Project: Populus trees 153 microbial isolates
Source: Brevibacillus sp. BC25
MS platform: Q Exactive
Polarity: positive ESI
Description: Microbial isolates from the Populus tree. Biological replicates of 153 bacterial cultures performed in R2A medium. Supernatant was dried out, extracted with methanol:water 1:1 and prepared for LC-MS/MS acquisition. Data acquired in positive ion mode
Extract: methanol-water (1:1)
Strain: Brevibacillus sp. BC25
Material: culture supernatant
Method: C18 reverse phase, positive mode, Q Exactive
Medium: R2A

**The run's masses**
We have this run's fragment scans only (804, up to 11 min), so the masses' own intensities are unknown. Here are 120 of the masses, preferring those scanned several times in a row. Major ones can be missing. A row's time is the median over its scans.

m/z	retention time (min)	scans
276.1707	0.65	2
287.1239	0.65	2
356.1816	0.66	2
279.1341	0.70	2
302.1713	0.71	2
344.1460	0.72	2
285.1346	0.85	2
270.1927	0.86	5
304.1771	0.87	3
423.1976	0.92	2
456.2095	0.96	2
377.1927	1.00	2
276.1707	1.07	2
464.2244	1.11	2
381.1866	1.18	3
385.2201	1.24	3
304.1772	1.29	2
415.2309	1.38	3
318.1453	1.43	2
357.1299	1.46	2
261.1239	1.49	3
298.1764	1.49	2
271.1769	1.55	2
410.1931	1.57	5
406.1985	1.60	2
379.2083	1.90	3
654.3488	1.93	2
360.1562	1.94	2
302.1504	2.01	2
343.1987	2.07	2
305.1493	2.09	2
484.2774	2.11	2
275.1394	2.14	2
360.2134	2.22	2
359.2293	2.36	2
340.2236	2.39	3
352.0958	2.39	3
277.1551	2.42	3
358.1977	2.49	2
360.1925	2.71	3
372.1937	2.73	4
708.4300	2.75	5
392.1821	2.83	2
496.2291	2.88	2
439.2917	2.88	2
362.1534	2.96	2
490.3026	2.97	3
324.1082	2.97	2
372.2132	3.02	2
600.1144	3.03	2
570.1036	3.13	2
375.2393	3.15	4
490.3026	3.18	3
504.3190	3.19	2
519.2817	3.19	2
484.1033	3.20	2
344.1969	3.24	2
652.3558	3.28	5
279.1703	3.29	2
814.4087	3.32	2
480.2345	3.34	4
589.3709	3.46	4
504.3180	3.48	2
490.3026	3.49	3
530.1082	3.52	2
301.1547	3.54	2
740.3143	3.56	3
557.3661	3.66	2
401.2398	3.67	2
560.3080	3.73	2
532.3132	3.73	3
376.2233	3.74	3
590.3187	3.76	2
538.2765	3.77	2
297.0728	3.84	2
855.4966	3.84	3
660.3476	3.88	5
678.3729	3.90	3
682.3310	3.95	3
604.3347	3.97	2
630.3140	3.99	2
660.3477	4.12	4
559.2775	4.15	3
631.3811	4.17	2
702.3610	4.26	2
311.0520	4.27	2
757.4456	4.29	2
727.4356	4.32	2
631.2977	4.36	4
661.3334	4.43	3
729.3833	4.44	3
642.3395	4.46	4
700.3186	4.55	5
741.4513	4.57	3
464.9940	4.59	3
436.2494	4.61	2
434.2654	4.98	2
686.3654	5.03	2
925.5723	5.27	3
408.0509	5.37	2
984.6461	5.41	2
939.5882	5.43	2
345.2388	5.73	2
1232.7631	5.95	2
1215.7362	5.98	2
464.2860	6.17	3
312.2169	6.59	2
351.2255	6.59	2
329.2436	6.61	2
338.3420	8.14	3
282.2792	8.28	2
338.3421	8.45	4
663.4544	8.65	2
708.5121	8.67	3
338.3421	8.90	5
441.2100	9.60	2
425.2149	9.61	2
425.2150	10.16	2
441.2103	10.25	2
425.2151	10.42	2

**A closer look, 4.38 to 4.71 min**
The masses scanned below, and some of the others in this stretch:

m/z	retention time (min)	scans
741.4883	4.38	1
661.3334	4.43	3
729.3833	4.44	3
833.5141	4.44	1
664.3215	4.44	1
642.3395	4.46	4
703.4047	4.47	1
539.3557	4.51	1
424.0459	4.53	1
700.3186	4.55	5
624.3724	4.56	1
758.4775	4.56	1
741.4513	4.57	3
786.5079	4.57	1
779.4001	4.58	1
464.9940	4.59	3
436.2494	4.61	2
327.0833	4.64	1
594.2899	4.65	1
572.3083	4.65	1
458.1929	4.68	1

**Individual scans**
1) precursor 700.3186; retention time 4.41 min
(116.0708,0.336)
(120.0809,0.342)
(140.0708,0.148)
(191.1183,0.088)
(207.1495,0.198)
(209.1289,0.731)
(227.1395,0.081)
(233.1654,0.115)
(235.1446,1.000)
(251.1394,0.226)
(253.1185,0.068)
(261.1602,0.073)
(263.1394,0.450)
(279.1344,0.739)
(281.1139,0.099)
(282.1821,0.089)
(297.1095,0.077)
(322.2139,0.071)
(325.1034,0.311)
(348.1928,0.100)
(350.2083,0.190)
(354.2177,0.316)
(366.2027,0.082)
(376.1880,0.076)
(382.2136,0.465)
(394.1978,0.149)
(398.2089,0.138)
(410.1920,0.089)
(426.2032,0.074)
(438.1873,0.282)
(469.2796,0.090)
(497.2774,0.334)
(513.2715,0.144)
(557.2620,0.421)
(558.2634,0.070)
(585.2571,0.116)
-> Low-mass fragments fit 140.0708 C7H10NO2+, 116.0708 C5H10NO2+.

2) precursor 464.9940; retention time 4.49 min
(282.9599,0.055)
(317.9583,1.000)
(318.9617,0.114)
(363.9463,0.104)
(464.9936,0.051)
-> Ranked ion formulas (unconfirmed): C10H15N2O15P2+ 0.31.

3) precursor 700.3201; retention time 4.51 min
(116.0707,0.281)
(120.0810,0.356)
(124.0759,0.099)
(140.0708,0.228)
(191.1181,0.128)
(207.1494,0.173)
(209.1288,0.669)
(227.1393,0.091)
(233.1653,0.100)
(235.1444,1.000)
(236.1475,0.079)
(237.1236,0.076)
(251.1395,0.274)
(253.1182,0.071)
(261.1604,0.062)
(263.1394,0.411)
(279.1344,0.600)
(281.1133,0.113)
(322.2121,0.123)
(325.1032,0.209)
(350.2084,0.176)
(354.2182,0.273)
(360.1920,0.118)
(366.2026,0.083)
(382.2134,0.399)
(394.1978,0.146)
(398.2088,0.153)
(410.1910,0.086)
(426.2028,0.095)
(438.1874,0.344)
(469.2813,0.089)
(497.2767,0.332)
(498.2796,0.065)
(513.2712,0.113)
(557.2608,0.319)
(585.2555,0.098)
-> Low-mass fragments fit 140.0708 C7H10NO2+, 124.0759 C7H10NO+, 116.0707 C5H10NO2+.

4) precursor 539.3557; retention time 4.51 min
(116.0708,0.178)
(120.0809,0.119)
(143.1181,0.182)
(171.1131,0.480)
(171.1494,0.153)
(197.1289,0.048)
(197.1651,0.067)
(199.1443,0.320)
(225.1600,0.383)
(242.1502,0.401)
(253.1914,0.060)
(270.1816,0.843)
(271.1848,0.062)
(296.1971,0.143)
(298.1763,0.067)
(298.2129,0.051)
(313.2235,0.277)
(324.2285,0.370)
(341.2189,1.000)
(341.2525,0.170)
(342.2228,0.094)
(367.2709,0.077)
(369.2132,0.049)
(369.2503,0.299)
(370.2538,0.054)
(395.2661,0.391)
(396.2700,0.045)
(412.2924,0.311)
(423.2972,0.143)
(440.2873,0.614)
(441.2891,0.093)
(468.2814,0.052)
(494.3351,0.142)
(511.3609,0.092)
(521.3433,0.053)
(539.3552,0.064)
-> Ion formula C26H47N6O6+; adduct and structure open. Likely class: Carboxylic acids and derivatives.
Peaks: 116.0708 C5H10NO2+ | 143.1181 C7H15N2O+ | 171.1131 C8H15N2O2+ | 171.1494 C9H19N2O+ | 197.1289 C10H17N2O2+ | 197.1651 C11H21N2O+ | 199.1443 C10H19N2O2+ | 225.1600 C12H21N2O2+ | 242.1502 C11H20N3O3+ | 253.1914 C14H25N2O2+ | 270.1816 C13H24N3O3+ | 296.1971 C15H26N3O3+ | 298.1763 C14H24N3O4+ | 298.2129 C15H28N3O3+ | 313.2235 C15H29N4O3+ | 324.2285 C17H30N3O3+ | 341.2189 C16H29N4O4+ | 367.2709 C19H35N4O3+ | 369.2132 C17H29N4O5+ | 369.2503 C18H33N4O4+ | 395.2661 C20H35N4O4+ | 412.2924 C20H38N5O4+ | 423.2972 C22H39N4O4+ | 440.2873 C21H38N5O5+ (C5H9NO lost) | 468.2814 C22H38N5O6+ (C4H9N lost) | 494.3351 C25H44N5O5+ (CH3NO lost) | 511.3609 C25H47N6O5+ (CO lost) | 521.3433 C26H45N6O5+ (H2O lost) | 539.3552 C26H47N6O6+ (precursor)

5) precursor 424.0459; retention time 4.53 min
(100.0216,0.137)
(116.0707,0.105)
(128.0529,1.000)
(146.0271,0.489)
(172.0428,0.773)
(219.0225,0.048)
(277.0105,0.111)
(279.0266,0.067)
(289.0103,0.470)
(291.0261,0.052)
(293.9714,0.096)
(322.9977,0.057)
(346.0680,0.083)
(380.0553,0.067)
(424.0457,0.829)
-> Low-mass fragments fit 116.0707 C5H10NO2+. Ranked ion formulas (unconfirmed): C16H14N3O9S+ 0.22; C19H15NNaO7S+ 0.19.

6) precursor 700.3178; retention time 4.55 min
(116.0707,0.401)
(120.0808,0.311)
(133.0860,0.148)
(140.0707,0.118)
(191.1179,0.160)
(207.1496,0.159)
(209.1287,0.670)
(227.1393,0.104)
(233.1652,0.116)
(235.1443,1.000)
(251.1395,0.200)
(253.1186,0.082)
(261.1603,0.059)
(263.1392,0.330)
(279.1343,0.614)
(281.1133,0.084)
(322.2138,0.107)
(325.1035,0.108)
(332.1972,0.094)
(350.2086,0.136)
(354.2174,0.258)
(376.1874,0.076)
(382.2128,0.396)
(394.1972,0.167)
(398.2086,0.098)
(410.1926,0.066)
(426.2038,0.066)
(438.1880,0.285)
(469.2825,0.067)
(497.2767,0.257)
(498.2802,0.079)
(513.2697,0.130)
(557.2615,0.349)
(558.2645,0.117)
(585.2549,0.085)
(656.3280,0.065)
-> Low-mass fragments fit 140.0707 C7H10NO2+, 133.0860 C6H13O3+, 116.0707 C5H10NO2+.

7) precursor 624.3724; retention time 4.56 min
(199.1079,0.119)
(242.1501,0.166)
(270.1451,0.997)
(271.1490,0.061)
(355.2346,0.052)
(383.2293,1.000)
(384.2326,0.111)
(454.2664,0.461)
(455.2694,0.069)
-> C29H50N7O8+; most likely C29H49N7O8 as [M+H]+. No structure assigned.
Peaks: 199.1079 C9H15N2O3+ | 242.1501 C11H20N3O3+ | 270.1451 C12H20N3O4+ | 355.2346 C17H31N4O4+ | 383.2293 C18H31N4O5+ | 454.2664 C21H36N5O6+

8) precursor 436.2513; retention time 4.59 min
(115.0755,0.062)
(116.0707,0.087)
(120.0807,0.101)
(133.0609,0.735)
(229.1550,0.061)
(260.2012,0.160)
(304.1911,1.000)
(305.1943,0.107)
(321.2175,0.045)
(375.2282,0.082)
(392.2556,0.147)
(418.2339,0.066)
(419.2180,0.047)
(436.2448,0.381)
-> Low-mass fragments fit 116.0707 C5H10NO2+, 115.0755 C6H11O2+.

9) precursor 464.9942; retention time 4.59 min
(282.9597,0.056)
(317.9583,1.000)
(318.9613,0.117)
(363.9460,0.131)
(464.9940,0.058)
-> Ranked ion formulas (unconfirmed): C10H15N2O15P2+ 0.29.

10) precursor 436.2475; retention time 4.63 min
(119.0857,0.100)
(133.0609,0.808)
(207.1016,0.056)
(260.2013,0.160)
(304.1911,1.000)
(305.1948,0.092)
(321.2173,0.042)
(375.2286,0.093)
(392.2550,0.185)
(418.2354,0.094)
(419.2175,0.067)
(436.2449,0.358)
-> Ranked ion formulas (unconfirmed): C19H38N3O6S+ 0.65. The first would be C19H37N3O6S as [M+H]+. If C19H38N3O6S+: assigned product ions: 321.2173 C18H29N2O3+, 304.1911 C18H26NO3+, 260.2013 C17H26NO+, 207.1016 C12H15O3+, 133.0609 C4H9N2O3+, 119.0857 C9H11+.

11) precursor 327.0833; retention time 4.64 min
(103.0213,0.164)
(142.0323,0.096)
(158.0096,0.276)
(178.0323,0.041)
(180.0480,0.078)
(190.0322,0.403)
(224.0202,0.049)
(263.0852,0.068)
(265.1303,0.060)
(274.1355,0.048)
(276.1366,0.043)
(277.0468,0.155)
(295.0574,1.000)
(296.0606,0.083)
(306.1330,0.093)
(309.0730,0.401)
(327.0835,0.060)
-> C14H19N2O3S2+; most likely C14H18N2O3S2 as [M+H]+. No structure assigned.
Chance of each structure for C14H18N2O3S2 [M+H]+: COC(O)C1CSC(C2CSC(c3ccccc3O)=N2)N1 (in silico), p=0.20 | something else, p=0.80
Peaks: 103.0213 C4H7OS+ | 142.0323 C6H8NOS+ | 158.0096 C6H8NS2+ | 178.0323 C9H8NOS+ | 180.0480 C9H10NOS+ | 190.0322 C10H8NOS+ | 224.0202 C10H10NOS2+ | 263.0852 C13H15N2O2S+ (CH4OS lost) | 277.0468 C13H13N2OS2+ | 295.0574 C13H15N2O2S2+ (CH4O lost) | 309.0730 C14H17N2O2S2+ (H2O lost) | 327.0835 C14H19N2O3S2+ (precursor)

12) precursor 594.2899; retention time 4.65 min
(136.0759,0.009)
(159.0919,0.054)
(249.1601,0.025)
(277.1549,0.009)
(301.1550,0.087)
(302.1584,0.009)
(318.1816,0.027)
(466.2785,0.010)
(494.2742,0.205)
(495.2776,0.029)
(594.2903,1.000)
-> C29H41N5NaO7+; most likely C29H41N5O7 as [M+Na]+. No structure assigned. Another ion of the same compound would help confirm this.
Peaks: 136.0759 C8H10NO+ | 159.0919 C10H11N2+ | 249.1601 C14H21N2O2+ | 277.1549 C15H21N2O3+ | 301.1550 C17H21N2O3+ | 318.1816 C17H24N3O3+ | 494.2742 C25H37N5NaO4+ | 594.2903 C29H41N5NaO7+ (precursor)

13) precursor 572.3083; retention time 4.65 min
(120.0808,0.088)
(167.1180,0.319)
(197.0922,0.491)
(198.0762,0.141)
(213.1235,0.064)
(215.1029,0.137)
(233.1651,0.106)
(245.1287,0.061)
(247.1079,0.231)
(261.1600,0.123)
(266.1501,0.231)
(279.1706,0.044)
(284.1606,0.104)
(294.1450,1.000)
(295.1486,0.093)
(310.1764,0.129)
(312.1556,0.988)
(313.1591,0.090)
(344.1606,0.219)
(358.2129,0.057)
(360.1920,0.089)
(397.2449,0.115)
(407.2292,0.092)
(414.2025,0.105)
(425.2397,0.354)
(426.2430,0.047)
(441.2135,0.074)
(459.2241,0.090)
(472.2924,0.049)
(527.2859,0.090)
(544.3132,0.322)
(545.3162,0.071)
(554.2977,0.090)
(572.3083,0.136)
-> Comes out with scan 12, and the two masses fit one molecule, C29H41N5O7, as [M+Na]+ there and [M+H]+ here. The ion is then C29H42N5O7+.
Peaks: 167.1180 C9H15N2O+ | 197.0922 C9H13N2O3+ | 198.0762 C9H12NO4+ | 213.1235 C10H17N2O3+ | 215.1029 C9H15N2O4+ | 233.1651 C14H21N2O+ | 245.1287 C14H17N2O2+ | 247.1079 C13H15N2O3+ | 261.1600 C15H21N2O2+ | 266.1501 C13H20N3O3+ | 279.1706 C15H23N2O3+ | 284.1606 C13H22N3O4+ | 294.1450 C14H20N3O4+ | 310.1764 C15H24N3O4+ | 312.1556 C14H22N3O5+ | 344.1606 C18H22N3O4+ | 358.2129 C20H28N3O3+ | 360.1920 C19H26N3O4+ | 397.2449 C19H33N4O5+ | 407.2292 C20H31N4O5+ | 414.2025 C22H28N3O5+ | 425.2397 C20H33N4O6+ | 441.2135 C23H29N4O5+ | 459.2241 C23H31N4O6+ | 472.2924 C25H38N5O4+ | 527.2859 C28H39N4O6+ (CH3NO lost) | 544.3132 C28H42N5O6+ (CO lost) | 554.2977 C29H40N5O6+ (H2O lost) | 572.3083 C29H42N5O7+ (precursor)

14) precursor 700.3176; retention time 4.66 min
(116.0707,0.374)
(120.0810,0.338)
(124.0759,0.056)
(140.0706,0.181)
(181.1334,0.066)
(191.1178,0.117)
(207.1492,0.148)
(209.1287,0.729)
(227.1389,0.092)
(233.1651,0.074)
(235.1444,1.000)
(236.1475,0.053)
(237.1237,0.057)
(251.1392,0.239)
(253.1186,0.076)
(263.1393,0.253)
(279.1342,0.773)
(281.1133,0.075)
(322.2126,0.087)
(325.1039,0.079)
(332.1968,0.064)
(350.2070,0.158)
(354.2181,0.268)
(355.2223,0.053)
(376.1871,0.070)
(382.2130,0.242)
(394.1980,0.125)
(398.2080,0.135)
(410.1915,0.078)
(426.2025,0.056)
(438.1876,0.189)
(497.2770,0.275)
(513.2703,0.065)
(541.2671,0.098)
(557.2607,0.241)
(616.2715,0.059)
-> Low-mass fragments fit 140.0706 C7H10NO2+, 124.0759 C7H10NO+, 116.0707 C5H10NO2+.

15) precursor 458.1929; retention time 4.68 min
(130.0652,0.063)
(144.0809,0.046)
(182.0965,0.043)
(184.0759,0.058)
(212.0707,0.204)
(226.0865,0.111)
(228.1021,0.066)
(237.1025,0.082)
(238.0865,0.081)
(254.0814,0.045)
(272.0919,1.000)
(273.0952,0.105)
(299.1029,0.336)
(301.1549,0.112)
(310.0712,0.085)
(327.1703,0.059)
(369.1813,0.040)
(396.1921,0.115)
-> C23H28N3O7+; most likely C23H27N3O7 as [M+H]+. No structure assigned.
Peaks: 130.0652 C9H8N+ | 144.0809 C10H10N+ | 182.0965 C13H12N+ | 184.0759 C12H10NO+ | 212.0707 C13H10NO2+ | 226.0865 C14H12NO2+ | 228.1021 C14H14NO2+ | 237.1025 C15H13N2O+ | 238.0865 C15H12NO2+ | 254.0814 C15H12NO3+ | 272.0919 C15H14NO4+ | 299.1029 C16H15N2O4+ | 301.1549 C17H21N2O3+ | 310.0712 C17H12NO5+ | 327.1703 C19H23N2O3+ | 369.1813 C21H25N2O4+ (C2H3NO3 lost) | 396.1921 C22H26N3O4+ (CH2O3 lost)

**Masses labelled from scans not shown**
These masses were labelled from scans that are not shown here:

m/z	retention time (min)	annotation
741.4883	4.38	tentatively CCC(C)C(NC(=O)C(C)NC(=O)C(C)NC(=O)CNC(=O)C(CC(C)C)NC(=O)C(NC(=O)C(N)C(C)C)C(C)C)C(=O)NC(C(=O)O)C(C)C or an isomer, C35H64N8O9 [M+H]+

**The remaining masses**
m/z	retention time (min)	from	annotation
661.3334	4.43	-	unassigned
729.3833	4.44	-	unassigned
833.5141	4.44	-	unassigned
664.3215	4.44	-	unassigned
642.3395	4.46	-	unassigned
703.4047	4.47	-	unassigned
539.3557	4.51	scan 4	C26H47N6O6+
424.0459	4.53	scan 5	unassigned
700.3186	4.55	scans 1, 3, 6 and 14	unassigned
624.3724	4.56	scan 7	probably C29H49N7O8 [M+H]+
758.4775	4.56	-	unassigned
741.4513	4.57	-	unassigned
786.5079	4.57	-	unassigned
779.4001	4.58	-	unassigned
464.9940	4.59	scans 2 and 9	unassigned
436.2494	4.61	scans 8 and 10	unassigned
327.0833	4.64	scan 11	probably C14H18N2O3S2 [M+H]+
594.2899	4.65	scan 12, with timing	probably [M+Na]+ of the molecule that gives 572.3083 (C29H41N5O7)
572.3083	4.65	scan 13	probably C29H41N5O7 [M+H]+
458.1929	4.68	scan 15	probably C23H27N3O7 [M+H]+

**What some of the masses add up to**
- At 4.65 min, 2 masses probably come from one molecule, C29H41N5O7: 572.3083 [M+H]+ and 594.2899 [M+Na]+.